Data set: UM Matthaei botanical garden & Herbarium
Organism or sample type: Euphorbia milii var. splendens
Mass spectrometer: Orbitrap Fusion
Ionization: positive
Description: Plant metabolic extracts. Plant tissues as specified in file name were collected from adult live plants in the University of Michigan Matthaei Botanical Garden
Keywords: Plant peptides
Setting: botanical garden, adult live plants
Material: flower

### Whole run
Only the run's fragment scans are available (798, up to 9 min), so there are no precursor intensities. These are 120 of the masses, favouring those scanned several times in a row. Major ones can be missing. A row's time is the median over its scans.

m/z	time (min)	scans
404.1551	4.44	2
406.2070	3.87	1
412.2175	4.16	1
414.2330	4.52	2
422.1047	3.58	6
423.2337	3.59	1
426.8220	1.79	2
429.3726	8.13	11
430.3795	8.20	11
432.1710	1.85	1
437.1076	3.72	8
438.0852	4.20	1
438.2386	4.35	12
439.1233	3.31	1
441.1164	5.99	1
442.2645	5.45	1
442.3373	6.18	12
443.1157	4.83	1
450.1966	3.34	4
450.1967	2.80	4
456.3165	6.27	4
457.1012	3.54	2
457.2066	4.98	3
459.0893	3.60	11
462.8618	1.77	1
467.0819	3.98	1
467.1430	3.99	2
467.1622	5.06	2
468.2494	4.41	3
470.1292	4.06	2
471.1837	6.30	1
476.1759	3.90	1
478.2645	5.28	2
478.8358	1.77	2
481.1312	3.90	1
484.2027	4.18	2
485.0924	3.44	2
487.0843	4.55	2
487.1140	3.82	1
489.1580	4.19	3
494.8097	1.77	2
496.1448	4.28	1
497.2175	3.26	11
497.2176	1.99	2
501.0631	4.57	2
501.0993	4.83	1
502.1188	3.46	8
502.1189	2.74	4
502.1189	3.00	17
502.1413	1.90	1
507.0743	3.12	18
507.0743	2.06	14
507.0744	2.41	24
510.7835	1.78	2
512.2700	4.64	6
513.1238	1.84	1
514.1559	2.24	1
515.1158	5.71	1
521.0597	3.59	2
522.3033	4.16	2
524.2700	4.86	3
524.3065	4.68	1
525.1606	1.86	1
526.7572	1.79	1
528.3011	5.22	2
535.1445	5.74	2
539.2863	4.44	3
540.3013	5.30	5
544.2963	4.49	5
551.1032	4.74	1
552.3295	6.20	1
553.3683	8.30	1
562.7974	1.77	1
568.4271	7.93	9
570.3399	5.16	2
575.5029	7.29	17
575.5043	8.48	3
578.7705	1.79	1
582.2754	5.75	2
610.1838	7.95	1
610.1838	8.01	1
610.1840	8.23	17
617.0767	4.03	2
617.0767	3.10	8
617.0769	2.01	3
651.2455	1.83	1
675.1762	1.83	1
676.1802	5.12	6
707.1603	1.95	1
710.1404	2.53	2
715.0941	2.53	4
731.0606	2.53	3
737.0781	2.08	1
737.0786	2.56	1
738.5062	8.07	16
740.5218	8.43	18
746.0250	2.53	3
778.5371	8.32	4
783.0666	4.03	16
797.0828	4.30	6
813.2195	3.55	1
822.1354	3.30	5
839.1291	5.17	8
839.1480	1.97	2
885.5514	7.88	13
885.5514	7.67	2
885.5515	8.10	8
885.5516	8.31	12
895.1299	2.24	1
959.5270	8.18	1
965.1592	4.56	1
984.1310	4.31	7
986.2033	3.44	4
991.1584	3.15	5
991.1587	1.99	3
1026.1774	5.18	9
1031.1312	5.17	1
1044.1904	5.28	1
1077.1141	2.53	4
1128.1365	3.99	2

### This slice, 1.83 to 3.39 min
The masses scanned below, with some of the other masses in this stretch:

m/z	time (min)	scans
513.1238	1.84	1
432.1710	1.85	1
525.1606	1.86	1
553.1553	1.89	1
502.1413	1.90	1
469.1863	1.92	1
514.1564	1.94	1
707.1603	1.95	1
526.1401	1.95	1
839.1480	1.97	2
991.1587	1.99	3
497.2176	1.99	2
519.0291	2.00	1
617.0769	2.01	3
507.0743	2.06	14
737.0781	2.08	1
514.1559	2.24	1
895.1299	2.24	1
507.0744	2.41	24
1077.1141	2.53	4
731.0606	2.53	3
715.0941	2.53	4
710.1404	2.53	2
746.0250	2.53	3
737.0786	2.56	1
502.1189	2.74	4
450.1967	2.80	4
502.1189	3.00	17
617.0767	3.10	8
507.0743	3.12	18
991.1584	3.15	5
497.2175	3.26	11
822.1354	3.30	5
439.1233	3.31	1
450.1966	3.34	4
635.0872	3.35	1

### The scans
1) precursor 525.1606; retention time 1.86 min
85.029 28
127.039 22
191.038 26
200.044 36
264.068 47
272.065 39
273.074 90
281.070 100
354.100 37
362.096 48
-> Low-mass fragments fit 127.039 C6H7O3+, 85.029 C4H5O2+.

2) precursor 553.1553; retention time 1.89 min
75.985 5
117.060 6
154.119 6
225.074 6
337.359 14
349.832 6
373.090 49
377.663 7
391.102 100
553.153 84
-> Best ion formula, uncertain: C25H29O14+. Confidence 0.72.
Annotated peaks: 553.153 C25H29O14+ (precursor); 391.102 C19H19O9+
Possible structures for C25H28O14 [M+H]+ (probability): 6-Hydroxymyricetin 3,6,3',5'-tetramethyl ether 7-glucoside, COc1cc(-c2oc3cc(OC4OC(CO)C(O)C(O)C4O)c(OC)c(O)c3c(=O)c2OC)cc(OC)c1O: 19%; COc1cc(OC2OC(CO)C(O)C(O)C2O)c2c(c1)OC1C(O)Oc3cc(OC)c(OC)cc3C1(O)C2=O: 15%; not listed: 66%

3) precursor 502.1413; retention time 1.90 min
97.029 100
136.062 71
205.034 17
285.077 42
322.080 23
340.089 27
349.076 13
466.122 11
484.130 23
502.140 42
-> Neutral losses: H2O to 484.130, 2 H2O to 466.122, C6H10O5 to 340.089. Low-mass fragments fit 136.062 C5H6N5+, 97.029 C5H5O2+. Possible markers: 136.062 (protonated adenine).

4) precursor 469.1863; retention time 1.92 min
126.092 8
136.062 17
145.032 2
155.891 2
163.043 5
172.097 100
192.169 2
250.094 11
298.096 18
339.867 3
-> Ion C19H29N6O6S+, likely [M]+ of C19H29N6O6S; structure open. Confidence 0.98. Likely class: 5'-deoxyribonucleosides.
Annotated peaks: 298.096 C11H16N5O3S+; 250.094 C10H12N5O3+; 172.097 C8H14NO3+; 163.043 C6H11O3S+; 136.062 C5H6N5+; 126.092 C7H12NO+

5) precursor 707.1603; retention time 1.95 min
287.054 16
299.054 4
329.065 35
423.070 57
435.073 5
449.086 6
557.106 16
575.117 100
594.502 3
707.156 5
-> Ion formula C35H31O16+; adduct and structure open. Confidence 0.93.
Annotated peaks: 707.156 C35H31O16+ (precursor); 575.117 C30H23O12+; 557.106 C30H21O11+; 449.086 C24H17O9+; 423.070 C22H15O9+; 329.065 C17H13O7+; 287.054 C15H11O6+

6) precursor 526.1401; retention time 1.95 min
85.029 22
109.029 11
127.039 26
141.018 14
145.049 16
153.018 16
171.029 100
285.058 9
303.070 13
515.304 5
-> Ion C19H28NO16+, likely [M+NH4]+ of C19H24O16; structure open. Confidence 0.74.
Annotated peaks: 303.070 C12H15O9+; 171.029 C7H7O5+; 153.018 C7H5O4+; 145.049 C6H9O4+; 141.018 C6H5O4+; 127.039 C6H7O3+; 109.029 C6H5O2+; 85.029 C4H5O2+

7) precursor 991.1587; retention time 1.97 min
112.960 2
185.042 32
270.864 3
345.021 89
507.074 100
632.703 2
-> Ion formula C40H40NaO28+; adduct and structure open. Confidence 0.96. Likely class: Tannins.
Annotated peaks: 507.074 C20H20NaO14+; 345.021 C14H10NaO9+; 185.042 C6H10NaO5+

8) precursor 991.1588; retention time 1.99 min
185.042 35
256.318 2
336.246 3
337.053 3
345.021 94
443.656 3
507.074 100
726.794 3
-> Ion formula C40H40NaO28+; adduct and structure open. Confidence 0.96. Likely class: Tannins.
Annotated peaks: 507.074 C20H20NaO14+; 345.021 C14H10NaO9+; 185.042 C6H10NaO5+

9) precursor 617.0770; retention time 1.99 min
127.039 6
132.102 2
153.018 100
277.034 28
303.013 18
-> Ion formula C27H21O17+; adduct and structure open. Confidence 0.99. Likely class: Tannins.
Annotated peaks: 277.034 C13H9O7+; 153.018 C7H5O4+; 127.039 C6H7O3+

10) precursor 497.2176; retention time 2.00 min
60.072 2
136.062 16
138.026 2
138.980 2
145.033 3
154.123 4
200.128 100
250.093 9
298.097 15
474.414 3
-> Tentative formulas, best first: C21H33N6O6S+, score 0.21. Low-mass fragments fit 136.062 C5H6N5+. Possible markers: 136.062 (protonated adenine).

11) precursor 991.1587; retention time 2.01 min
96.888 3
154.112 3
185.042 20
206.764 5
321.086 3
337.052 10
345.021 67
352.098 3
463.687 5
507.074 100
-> Ion formula C40H40NaO28+; adduct and structure open. Confidence 0.96.
Annotated peaks: 507.074 C20H20NaO14+; 345.021 C14H10NaO9+; 185.042 C6H10NaO5+

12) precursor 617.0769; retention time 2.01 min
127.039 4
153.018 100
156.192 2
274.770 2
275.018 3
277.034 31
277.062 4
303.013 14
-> Ion formula C27H21O17+; adduct and structure open. Confidence 0.99. Likely class: Tannins.
Annotated peaks: 277.034 C13H9O7+; 153.018 C7H5O4+; 127.039 C6H7O3+

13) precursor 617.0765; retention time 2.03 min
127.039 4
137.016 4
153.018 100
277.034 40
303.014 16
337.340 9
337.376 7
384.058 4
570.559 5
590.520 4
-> Ion formula C27H21O17+; adduct and structure open. Confidence 0.99. Likely class: Tannins.
Annotated peaks: 277.034 C13H9O7+; 153.018 C7H5O4+; 127.039 C6H7O3+

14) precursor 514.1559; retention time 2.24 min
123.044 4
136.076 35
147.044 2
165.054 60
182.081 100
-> Best ion formula, uncertain: C22H28NO13+. This ion alone may not settle the call. Confidence 0.54.
Annotated peaks: 182.081 C9H12NO3+; 165.054 C9H9O3+; 136.076 C8H10NO+; 123.044 C7H7O2+

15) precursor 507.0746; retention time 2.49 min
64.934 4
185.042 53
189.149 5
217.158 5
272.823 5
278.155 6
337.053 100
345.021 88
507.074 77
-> [M+Na]+ of C20H20O14; a weak lead is O=C(Oc1cc(C(=O)OC2OC(CO)C(O)C(O)C2O)cc(O)c1O)c1cc(O)c(O)c(O)c1 or something close to it. Confidence 0.51. Likely class: Tannins.
Annotated peaks: 507.074 C20H20NaO14+ (precursor); 345.021 C14H10NaO9+; 337.053 C13H14NaO9+; 185.042 C6H10NaO5+

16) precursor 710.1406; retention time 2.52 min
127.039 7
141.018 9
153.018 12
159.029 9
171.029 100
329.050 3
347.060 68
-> Tentative formulas, best first: C26H32NO22+, score 0.71. If C26H32NO22+: fragments: 347.060 C13H15O11+, 171.029 C7H7O5+, 159.029 C6H7O5+, 153.018 C7H5O4+, 141.018 C6H5O4+, 127.039 C6H7O3+.

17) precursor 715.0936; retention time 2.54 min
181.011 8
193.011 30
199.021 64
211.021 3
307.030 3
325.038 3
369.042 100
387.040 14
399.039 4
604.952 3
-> Tentative formulas, best first: C19H33NaO25P+, score 0.42; C30H28NaO17S+, score 0.08.

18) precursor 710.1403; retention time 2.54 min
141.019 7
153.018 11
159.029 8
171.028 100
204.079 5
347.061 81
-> Low-mass fragments fit 159.029 C6H7O5+, 141.019 C6H5O4+.

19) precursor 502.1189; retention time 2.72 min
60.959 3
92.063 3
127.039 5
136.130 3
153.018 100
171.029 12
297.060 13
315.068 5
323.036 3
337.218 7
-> [3,4,5-trihydroxy-6-(3,4,5-trihydroxybenzoyl)oxyoxan-2-yl]methyl 3,4,5-trihydroxybenzoate, C20H20O14, [M+NH4]+, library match (level 2). SMILES c1(O)cc(C(=O)OC2OC(COC(=O)c3cc(O)c(O)c(O)c3)C(O)C(O)C2O)cc(O)c1O Stereochemistry is not determined.
Annotated peaks: 297.060 C13H13O8+; 171.029 C7H7O5+; 153.018 C7H5O4+; 127.039 C6H7O3+

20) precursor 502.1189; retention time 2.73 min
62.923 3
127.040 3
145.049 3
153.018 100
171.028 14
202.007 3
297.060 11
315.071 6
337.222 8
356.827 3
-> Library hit: [3,4,5-trihydroxy-6-(3,4,5-trihydroxybenzoyl)oxyoxan-2-yl]methyl 3,4,5-trihydroxybenzoate; C20H20O14; [M+NH4]+; O=C(OCC1OC(OC(=O)c2cc(O)c(O)c(O)c2)C(O)C(O)C1O)c1cc(O)c(O)c(O)c1. Isomers are not excluded. Compound class: Phenylpropanoids and polyketides > Tannins.
Annotated peaks: 315.071 C13H15O9+; 297.060 C13H13O8+; 171.028 C7H7O5+; 153.018 C7H5O4+; 145.049 C6H9O4+; 127.040 C6H7O3+

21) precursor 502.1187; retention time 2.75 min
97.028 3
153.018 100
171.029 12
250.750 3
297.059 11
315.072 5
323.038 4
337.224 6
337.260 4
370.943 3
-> O=C(OCC1OC(OC(=O)c2cc(O)c(O)c(O)c2)C(O)C(O)C1O)c1cc(O)c(O)c(O)c1 or a close isomer (C20H20O14, [M+NH4]+). Confidence 0.91. Likely class: Tannins.
Annotated peaks: 315.072 C13H15O9+; 171.029 C7H7O5+; 153.018 C7H5O4+
Possible structures for C20H20O14 [M+NH4]+ (probability): O=C(OCC1OC(OC(=O)c2cc(O)c(O)c(O)c2)C(O)C(O)C1O)c1cc(O)c(O)c(O)c1: 34%; O=C(OCC1OC(O)C(O)C(OC(=O)c2cc(O)c(O)c(O)c2)C1O)c1cc(O)c(O)c(O)c1: 3%; not listed: 63%

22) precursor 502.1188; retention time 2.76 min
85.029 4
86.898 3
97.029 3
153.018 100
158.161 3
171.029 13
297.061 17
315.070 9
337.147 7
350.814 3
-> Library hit: [3,4,5-trihydroxy-6-(3,4,5-trihydroxybenzoyl)oxyoxan-2-yl]methyl 3,4,5-trihydroxybenzoate; C20H20O14; [M+NH4]+; O=C(OCC1OC(OC(=O)c2cc(O)c(O)c(O)c2)C(O)C(O)C1O)c1cc(O)c(O)c(O)c1. Isomers are not excluded.
Annotated peaks: 315.070 C13H15O9+; 297.061 C13H13O8+; 171.029 C7H7O5+; 153.018 C7H5O4+; 97.029 C5H5O2+; 85.029 C4H5O2+

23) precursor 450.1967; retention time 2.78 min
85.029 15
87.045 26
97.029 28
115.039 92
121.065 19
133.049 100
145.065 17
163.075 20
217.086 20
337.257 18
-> osmanthuside H, OCC1(O)COC(OCC2OC(OCCc3ccc(O)cc3)C(O)C(O)C2O)C1O or a close isomer (C19H28O11, [M+NH4]+). Confidence 0.90.
Annotated peaks: 217.086 C13H13O3+; 163.075 C10H11O2+; 145.065 C10H9O+; 133.049 C5H9O4+; 121.065 C8H9O+; 115.039 C5H7O3+; 97.029 C5H5O2+; 87.045 C4H7O2+; 85.029 C4H5O2+

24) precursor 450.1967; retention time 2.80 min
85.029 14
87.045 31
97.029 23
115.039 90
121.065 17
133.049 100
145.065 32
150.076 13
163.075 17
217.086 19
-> osmanthuside H, OCC1(O)COC(OCC2OC(OCCc3ccc(O)cc3)C(O)C(O)C2O)C1O or a close isomer (C19H28O11, [M+NH4]+). Confidence 0.92. Likely class: Phenols.
Annotated peaks: 217.086 C13H13O3+; 163.075 C10H11O2+; 150.076 C5H12NO4+; 145.065 C10H9O+; 133.049 C5H9O4+; 121.065 C8H9O+; 115.039 C5H7O3+; 97.029 C5H5O2+; 87.045 C4H7O2+; 85.029 C4H5O2+

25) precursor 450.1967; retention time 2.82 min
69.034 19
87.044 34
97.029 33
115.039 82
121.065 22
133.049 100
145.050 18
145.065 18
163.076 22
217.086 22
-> osmanthuside H, OCC1(O)COC(OCC2OC(OCCc3ccc(O)cc3)C(O)C(O)C2O)C1O or a close isomer (C19H28O11, [M+NH4]+). Confidence 0.90. Likely class: Phenols.
Annotated peaks: 217.086 C13H13O3+; 163.076 C10H11O2+; 145.065 C10H9O+; 145.050 C6H9O4+; 133.049 C5H9O4+; 121.065 C8H9O+; 115.039 C5H7O3+; 97.029 C5H5O2+; 87.044 C4H7O2+; 69.034 C4H5O+

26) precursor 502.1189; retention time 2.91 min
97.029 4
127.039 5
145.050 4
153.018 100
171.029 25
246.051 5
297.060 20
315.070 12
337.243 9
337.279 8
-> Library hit: [3,4,5-trihydroxy-6-(3,4,5-trihydroxybenzoyl)oxyoxan-2-yl]methyl 3,4,5-trihydroxybenzoate; C20H20O14; [M+NH4]+; O=C(OCC1OC(OC(=O)c2cc(O)c(O)c(O)c2)C(O)C(O)C1O)c1cc(O)c(O)c(O)c1. Isomers are not excluded.
Annotated peaks: 315.070 C13H15O9+; 297.060 C13H13O8+; 171.029 C7H7O5+; 153.018 C7H5O4+; 145.050 C6H9O4+; 127.039 C6H7O3+; 97.029 C5H5O2+

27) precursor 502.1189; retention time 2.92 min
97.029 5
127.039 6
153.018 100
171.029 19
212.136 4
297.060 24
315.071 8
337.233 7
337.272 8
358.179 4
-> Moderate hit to [3,4,5-trihydroxy-6-(3,4,5-trihydroxybenzoyl)oxyoxan-2-yl]methyl 3,4,5-trihydroxybenzoate, O=C(OCC1OC(OC(=O)c2cc(O)c(O)c(O)c2)C(O)C(O)C1O)c1cc(O)c(O)c(O)c1; C20H20O14 as [M+NH4]+. The formula is firmer than the structure.
Annotated peaks: 315.071 C13H15O9+; 297.060 C13H13O8+; 171.029 C7H7O5+; 153.018 C7H5O4+; 127.039 C6H7O3+; 97.029 C5H5O2+

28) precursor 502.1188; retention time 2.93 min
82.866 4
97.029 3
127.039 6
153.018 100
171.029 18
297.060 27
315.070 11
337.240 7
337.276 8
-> [3,4,5-trihydroxy-6-(3,4,5-trihydroxybenzoyl)oxyoxan-2-yl]methyl 3,4,5-trihydroxybenzoate, C20H20O14, [M+NH4]+, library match (level 2). SMILES O=C(OCC1OC(OC(=O)c2cc(O)c(O)c(O)c2)C(O)C(O)C1O)c1cc(O)c(O)c(O)c1 A positional isomer or stereoisomer could give the same spectrum.
Annotated peaks: 297.060 C13H13O8+; 171.029 C7H7O5+; 153.018 C7H5O4+; 127.039 C6H7O3+; 97.029 C5H5O2+

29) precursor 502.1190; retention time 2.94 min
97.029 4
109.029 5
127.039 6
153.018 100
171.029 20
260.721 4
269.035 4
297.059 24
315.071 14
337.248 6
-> Neutral formula C20H20O14 ([M+NH4]+); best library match [3,4,5-trihydroxy-6-(3,4,5-trihydroxybenzoyl)oxyoxan-2-yl]methyl 3,4,5-trihydroxybenzoate, SMILES O=C(OCC1OC(OC(=O)c2cc(O)c(O)c(O)c2)C(O)C(O)C1O)c1cc(O)c(O)c(O)c1. Regioisomers cannot be ruled out by MS2. (Phenylpropanoids and polyketides / Tannins).
Annotated peaks: 315.071 C13H15O9+; 171.029 C7H7O5+; 153.018 C7H5O4+; 127.039 C6H7O3+; 109.029 C6H5O2+; 97.029 C5H5O2+

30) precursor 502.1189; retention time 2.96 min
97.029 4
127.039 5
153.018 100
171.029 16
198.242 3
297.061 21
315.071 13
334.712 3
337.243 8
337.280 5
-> Putatively [3,4,5-trihydroxy-6-(3,4,5-trihydroxybenzoyl)oxyoxan-2-yl]methyl 3,4,5-trihydroxybenzoate (C20H20O14, [M+NH4]+): O=C(OCC1OC(OC(=O)c2cc(O)c(O)c(O)c2)C(O)C(O)C1O)c1cc(O)c(O)c(O)c1 Isomers are not excluded. Compound class: Tannins.
Annotated peaks: 315.071 C13H15O9+; 297.061 C13H13O8+; 171.029 C7H7O5+; 153.018 C7H5O4+; 127.039 C6H7O3+; 97.029 C5H5O2+

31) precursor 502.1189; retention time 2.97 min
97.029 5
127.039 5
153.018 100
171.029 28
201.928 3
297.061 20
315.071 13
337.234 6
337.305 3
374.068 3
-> [M+NH4]+, C20H20O14, O1C(COC(=O)c2cc(O)c(O)c(O)c2)C(O)C(O)C(O)C1OC(=O)c1cc(O)c(O)c(O)c1, [3,4,5-trihydroxy-6-(3,4,5-trihydroxybenzoyl)oxyoxan-2-yl]methyl 3,4,5-trihydroxybenzoate [level 2] A positional isomer or stereoisomer could give the same spectrum. Belongs to Phenylpropanoids and polyketides > Tannins.
Annotated peaks: 315.071 C13H15O9+; 297.061 C13H13O8+; 171.029 C7H7O5+; 153.018 C7H5O4+; 127.039 C6H7O3+; 97.029 C5H5O2+

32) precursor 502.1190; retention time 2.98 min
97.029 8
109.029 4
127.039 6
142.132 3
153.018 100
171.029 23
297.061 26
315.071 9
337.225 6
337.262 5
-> Neutral formula C20H20O14 ([M+NH4]+); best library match [3,4,5-trihydroxy-6-(3,4,5-trihydroxybenzoyl)oxyoxan-2-yl]methyl 3,4,5-trihydroxybenzoate, SMILES Oc1c(O)cc(C(=O)OCC2OC(OC(=O)c3cc(O)c(O)c(O)c3)C(O)C(O)C2O)cc1O. No standard was run, so an isomer is possible. (Phenylpropanoids and polyketides > Tannins).
Annotated peaks: 315.071 C13H15O9+; 297.061 C13H13O8+; 171.029 C7H7O5+; 153.018 C7H5O4+; 127.039 C6H7O3+; 109.029 C6H5O2+; 97.029 C5H5O2+

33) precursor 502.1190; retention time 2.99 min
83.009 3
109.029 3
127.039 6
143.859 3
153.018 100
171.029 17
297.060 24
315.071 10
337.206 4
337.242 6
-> [3,4,5-trihydroxy-6-(3,4,5-trihydroxybenzoyl)oxyoxan-2-yl]methyl 3,4,5-trihydroxybenzoate, C20H20O14, [M+NH4]+, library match (level 2). SMILES O=C(OCC1OC(OC(=O)c2cc(O)c(O)c(O)c2)C(O)C(O)C1O)c1cc(O)c(O)c(O)c1 Stereochemistry is not determined.
Annotated peaks: 315.071 C13H15O9+; 297.060 C13H13O8+; 171.029 C7H7O5+; 153.018 C7H5O4+; 127.039 C6H7O3+; 109.029 C6H5O2+

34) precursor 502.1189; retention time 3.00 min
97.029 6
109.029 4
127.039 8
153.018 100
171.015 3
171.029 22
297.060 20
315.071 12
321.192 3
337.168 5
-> [M+NH4]+, C20H20O14, O=C(OCC1OC(OC(=O)c2cc(O)c(O)c(O)c2)C(O)C(O)C1O)c1cc(O)c(O)c(O)c1, [3,4,5-trihydroxy-6-(3,4,5-trihydroxybenzoyl)oxyoxan-2-yl]methyl 3,4,5-trihydroxybenzoate [level 2] Regioisomers cannot be ruled out by MS2.
Annotated peaks: 315.071 C13H15O9+; 297.060 C13H13O8+; 171.029 C7H7O5+; 153.018 C7H5O4+; 127.039 C6H7O3+; 109.029 C6H5O2+; 97.029 C5H5O2+

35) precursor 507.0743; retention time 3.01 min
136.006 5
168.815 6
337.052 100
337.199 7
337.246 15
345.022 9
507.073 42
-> Ion C20H20NaO14+, likely [M+Na]+ of C20H20O14; structure open. Confidence 0.97. Likely class: Tannins.
Annotated peaks: 507.073 C20H20NaO14+ (precursor); 345.022 C14H10NaO9+; 337.052 C13H14NaO9+

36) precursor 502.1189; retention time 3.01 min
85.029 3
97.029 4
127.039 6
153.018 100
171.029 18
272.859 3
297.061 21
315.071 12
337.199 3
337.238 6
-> [M+NH4]+ of [3,4,5-trihydroxy-6-(3,4,5-trihydroxybenzoyl)oxyoxan-2-yl]methyl 3,4,5-trihydroxybenzoate (C20H20O14); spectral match. O=C(OCC1OC(OC(=O)c2cc(O)c(O)c(O)c2)C(O)C(O)C1O)c1cc(O)c(O)c(O)c1 No standard was run, so an isomer is possible.
Annotated peaks: 315.071 C13H15O9+; 297.061 C13H13O8+; 171.029 C7H7O5+; 153.018 C7H5O4+; 127.039 C6H7O3+; 97.029 C5H5O2+; 85.029 C4H5O2+

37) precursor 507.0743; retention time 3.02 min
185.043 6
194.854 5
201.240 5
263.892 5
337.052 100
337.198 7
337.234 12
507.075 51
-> Ion C20H20NaO14+, likely [M+Na]+ of C20H20O14; structure open. Confidence 0.98. Likely class: Tannins.
Annotated peaks: 507.075 C20H20NaO14+ (precursor); 337.052 C13H14NaO9+; 185.043 C6H10NaO5+

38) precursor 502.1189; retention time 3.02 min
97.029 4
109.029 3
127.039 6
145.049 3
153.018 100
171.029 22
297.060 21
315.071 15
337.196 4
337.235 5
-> Neutral formula C20H20O14 ([M+NH4]+); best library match [3,4,5-trihydroxy-6-(3,4,5-trihydroxybenzoyl)oxyoxan-2-yl]methyl 3,4,5-trihydroxybenzoate, SMILES O=C(OCC1OC(OC(=O)c2cc(O)c(O)c(O)c2)C(O)C(O)C1O)c1cc(O)c(O)c(O)c1. Stereochemistry is not determined.
Annotated peaks: 315.071 C13H15O9+; 297.060 C13H13O8+; 171.029 C7H7O5+; 153.018 C7H5O4+; 145.049 C6H9O4+; 127.039 C6H7O3+; 109.029 C6H5O2+; 97.029 C5H5O2+

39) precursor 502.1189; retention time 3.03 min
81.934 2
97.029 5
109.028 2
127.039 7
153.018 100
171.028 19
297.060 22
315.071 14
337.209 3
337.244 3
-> Neutral formula C20H20O14 ([M+NH4]+); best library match [3,4,5-trihydroxy-6-(3,4,5-trihydroxybenzoyl)oxyoxan-2-yl]methyl 3,4,5-trihydroxybenzoate, SMILES O=C(OCC1OC(OC(=O)c2cc(O)c(O)c(O)c2)C(O)C(O)C1O)c1cc(O)c(O)c(O)c1. Isomers are not excluded. Belongs to Phenylpropanoids and polyketides > Tannins.
Annotated peaks: 315.071 C13H15O9+; 297.060 C13H13O8+; 171.028 C7H7O5+; 153.018 C7H5O4+; 127.039 C6H7O3+; 97.029 C5H5O2+

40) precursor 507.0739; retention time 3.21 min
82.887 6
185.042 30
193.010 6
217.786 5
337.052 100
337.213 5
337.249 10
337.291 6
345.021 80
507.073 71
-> [M+Na]+ of C20H20O14; a weak lead is O=C(Oc1cc(C(=O)OC2OC(CO)C(O)C(O)C2O)cc(O)c1O)c1cc(O)c(O)c(O)c1 or something close to it. Confidence 0.51. Likely class: Tannins.
Annotated peaks: 507.073 C20H20NaO14+ (precursor); 345.021 C14H10NaO9+; 337.052 C13H14NaO9+; 193.010 C7H6NaO5+; 185.042 C6H10NaO5+

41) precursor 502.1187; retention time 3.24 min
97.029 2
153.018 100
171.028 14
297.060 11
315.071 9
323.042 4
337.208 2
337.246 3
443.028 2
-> [M+NH4]+, C20H20O14, O=C(OCC1OC(OC(=O)c2cc(O)c(O)c(O)c2)C(O)C(O)C1O)c1cc(O)c(O)c(O)c1, [3,4,5-trihydroxy-6-(3,4,5-trihydroxybenzoyl)oxyoxan-2-yl]methyl 3,4,5-trihydroxybenzoate [level 2] A positional isomer or stereoisomer could give the same spectrum.
Annotated peaks: 315.071 C13H15O9+; 297.060 C13H13O8+; 171.028 C7H7O5+; 153.018 C7H5O4+; 97.029 C5H5O2+

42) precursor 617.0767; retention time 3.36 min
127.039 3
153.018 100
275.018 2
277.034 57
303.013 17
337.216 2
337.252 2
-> Ion formula C27H21O17+; adduct and structure open. Confidence 0.99. Likely class: Tannins.
Annotated peaks: 277.034 C13H9O7+; 153.018 C7H5O4+

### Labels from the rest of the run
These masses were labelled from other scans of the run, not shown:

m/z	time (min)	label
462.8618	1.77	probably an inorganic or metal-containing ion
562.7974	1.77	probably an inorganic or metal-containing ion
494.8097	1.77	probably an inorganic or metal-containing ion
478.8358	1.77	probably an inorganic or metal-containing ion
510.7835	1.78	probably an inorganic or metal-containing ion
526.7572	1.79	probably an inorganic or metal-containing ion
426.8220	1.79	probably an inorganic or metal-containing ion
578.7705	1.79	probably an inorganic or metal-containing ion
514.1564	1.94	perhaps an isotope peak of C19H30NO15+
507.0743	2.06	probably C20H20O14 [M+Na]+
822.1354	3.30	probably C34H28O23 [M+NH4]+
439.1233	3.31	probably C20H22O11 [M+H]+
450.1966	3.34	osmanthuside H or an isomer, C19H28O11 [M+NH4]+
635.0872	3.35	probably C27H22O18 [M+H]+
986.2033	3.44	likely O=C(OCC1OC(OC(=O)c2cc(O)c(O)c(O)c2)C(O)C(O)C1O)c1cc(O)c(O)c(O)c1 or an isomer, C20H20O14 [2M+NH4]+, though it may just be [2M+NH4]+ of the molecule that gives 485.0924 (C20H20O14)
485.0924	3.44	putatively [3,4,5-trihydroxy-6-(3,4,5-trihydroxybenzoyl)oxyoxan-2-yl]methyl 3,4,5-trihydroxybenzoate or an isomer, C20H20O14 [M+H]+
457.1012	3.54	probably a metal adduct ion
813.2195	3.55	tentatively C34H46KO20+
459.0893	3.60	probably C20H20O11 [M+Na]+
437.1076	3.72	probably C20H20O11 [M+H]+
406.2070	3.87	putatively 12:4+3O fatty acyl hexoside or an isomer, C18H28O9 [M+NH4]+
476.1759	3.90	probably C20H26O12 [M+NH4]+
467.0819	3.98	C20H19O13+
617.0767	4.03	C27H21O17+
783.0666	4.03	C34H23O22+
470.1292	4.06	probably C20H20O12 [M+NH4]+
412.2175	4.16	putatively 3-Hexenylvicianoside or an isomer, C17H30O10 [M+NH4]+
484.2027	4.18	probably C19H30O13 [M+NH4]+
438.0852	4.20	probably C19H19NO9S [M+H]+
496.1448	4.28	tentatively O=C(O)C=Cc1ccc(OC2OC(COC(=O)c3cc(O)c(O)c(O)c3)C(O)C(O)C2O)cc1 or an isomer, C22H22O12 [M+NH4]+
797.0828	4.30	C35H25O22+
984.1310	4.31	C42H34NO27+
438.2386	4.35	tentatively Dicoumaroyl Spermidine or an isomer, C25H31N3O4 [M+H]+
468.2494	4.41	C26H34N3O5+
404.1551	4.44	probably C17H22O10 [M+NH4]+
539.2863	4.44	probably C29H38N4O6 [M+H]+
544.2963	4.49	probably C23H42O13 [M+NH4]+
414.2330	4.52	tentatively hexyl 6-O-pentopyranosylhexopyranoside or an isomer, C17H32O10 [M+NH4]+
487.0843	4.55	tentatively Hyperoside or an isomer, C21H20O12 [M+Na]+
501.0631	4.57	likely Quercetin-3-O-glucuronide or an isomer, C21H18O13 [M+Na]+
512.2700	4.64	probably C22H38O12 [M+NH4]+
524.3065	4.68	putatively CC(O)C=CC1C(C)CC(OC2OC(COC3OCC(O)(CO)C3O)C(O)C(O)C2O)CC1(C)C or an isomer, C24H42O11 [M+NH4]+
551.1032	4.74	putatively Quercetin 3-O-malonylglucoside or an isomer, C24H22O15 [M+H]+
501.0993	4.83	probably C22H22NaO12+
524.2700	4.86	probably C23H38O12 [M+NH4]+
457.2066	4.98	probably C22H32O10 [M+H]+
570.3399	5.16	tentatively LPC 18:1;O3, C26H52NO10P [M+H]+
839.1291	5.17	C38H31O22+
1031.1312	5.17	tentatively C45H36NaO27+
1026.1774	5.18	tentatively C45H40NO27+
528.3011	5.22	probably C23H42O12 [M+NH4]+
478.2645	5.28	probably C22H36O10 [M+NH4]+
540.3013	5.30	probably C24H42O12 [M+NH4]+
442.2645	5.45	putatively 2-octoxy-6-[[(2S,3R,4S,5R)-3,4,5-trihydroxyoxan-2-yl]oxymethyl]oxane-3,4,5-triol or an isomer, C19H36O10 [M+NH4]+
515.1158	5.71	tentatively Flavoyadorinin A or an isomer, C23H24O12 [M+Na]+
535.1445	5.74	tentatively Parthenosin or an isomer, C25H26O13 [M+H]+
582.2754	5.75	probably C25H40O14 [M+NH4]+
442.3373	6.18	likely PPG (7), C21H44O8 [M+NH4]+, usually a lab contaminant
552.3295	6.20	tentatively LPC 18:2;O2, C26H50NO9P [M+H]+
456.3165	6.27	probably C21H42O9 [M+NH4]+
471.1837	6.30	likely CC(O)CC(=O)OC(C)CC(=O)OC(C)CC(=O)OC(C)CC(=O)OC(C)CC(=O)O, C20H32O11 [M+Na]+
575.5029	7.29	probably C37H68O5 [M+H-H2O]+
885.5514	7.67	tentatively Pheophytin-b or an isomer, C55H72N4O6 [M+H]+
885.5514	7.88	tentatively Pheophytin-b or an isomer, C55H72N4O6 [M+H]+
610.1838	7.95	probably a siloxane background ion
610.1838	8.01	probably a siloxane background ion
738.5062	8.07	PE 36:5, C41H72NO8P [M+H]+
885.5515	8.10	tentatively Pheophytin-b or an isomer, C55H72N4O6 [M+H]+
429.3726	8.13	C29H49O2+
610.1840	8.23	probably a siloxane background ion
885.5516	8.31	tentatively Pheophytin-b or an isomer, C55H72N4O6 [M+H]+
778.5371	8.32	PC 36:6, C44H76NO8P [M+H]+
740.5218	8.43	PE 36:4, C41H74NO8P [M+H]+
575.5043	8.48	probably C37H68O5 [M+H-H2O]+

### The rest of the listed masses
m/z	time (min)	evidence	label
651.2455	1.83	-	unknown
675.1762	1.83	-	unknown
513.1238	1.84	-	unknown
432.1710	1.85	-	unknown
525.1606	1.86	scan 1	unknown
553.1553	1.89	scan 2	tentatively C25H29O14+
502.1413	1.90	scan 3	unknown
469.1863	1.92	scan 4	probably C19H29N6O6S [M]+
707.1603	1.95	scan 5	C35H31O16+
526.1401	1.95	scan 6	probably C19H24O16 [M+NH4]+
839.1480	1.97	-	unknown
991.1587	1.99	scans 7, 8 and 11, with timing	probably [2M+Na]+ of the molecule that gives 507.0743 (C20H20O14)
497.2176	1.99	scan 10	unknown
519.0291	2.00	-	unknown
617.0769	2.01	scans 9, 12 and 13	C27H21O17+
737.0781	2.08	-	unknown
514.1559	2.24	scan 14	tentatively C22H28NO13+
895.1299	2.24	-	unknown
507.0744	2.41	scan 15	tentatively O=C(Oc1cc(C(=O)OC2OC(CO)C(O)C(O)C2O)cc(O)c1O)c1cc(O)c(O)c(O)c1 or an isomer, C20H20O14 [M+Na]+
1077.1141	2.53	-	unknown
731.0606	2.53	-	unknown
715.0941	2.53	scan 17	unknown
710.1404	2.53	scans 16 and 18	unknown
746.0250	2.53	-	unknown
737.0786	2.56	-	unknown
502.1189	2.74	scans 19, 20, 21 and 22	putatively [3,4,5-trihydroxy-6-(3,4,5-trihydroxybenzoyl)oxyoxan-2-yl]methyl 3,4,5-trihydroxybenzoate or an isomer, C20H20O14 [M+NH4]+
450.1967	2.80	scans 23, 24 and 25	osmanthuside H or an isomer, C19H28O11 [M+NH4]+
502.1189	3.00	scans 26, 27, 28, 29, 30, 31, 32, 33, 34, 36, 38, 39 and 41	putatively [3,4,5-trihydroxy-6-(3,4,5-trihydroxybenzoyl)oxyoxan-2-yl]methyl 3,4,5-trihydroxybenzoate or an isomer, C20H20O14 [M+NH4]+
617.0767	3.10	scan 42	C27H21O17+
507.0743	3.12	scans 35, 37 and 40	tentatively O=C(Oc1cc(C(=O)OC2OC(CO)C(O)C(O)C2O)cc(O)c1O)c1cc(O)c(O)c(O)c1 or an isomer, C20H20O14 [M+Na]+
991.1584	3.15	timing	probably [2M+Na]+ of the molecule that gives 507.0743 (C20H20O14)
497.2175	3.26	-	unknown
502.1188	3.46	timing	probably [M+NH4]+ of the molecule that gives 485.0924 (C20H20O14)
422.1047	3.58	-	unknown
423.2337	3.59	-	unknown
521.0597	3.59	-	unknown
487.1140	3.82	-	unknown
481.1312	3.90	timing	probably [M+Na]+ of the molecule that gives 476.1759 (C20H26O12)
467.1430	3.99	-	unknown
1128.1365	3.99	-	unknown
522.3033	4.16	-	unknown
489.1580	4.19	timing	probably [M+Na]+ of the molecule that gives 484.2027 (C19H30O13)
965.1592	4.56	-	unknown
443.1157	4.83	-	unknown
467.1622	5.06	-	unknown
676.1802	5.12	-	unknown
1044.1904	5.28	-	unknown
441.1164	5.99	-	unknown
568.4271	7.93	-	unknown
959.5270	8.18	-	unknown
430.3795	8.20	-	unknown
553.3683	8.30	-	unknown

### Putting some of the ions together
- At 2.06 min, 2 masses probably come from one molecule, C20H20O14: 507.0743 [M+Na]+ and 991.1587 [2M+Na]+.
- At 3.12 min, 2 masses probably come from one molecule, tentatively O=C(Oc1cc(C(=O)OC2OC(CO)C(O)C(O)C2O)cc(O)c1O)c1cc(O)c(O)c(O)c1 or an isomer (C20H20O14): 507.0743 [M+Na]+ and 991.1584 [2M+Na]+.
- At 3.44 min, 2 masses probably come from one molecule, putatively [3,4,5-trihydroxy-6-(3,4,5-trihydroxybenzoyl)oxyoxan-2-yl]methyl 3,4,5-trihydroxybenzoate or an isomer (C20H20O14): 485.0924 [M+H]+ and 502.1188 [M+NH4]+.
- At 3.90 min, 2 masses probably come from one molecule, C20H26O12: 476.1759 [M+NH4]+ and 481.1312 [M+Na]+.
- At 4.18 min, 2 masses probably come from one molecule, C19H30O13: 484.2027 [M+NH4]+ and 489.1580 [M+Na]+.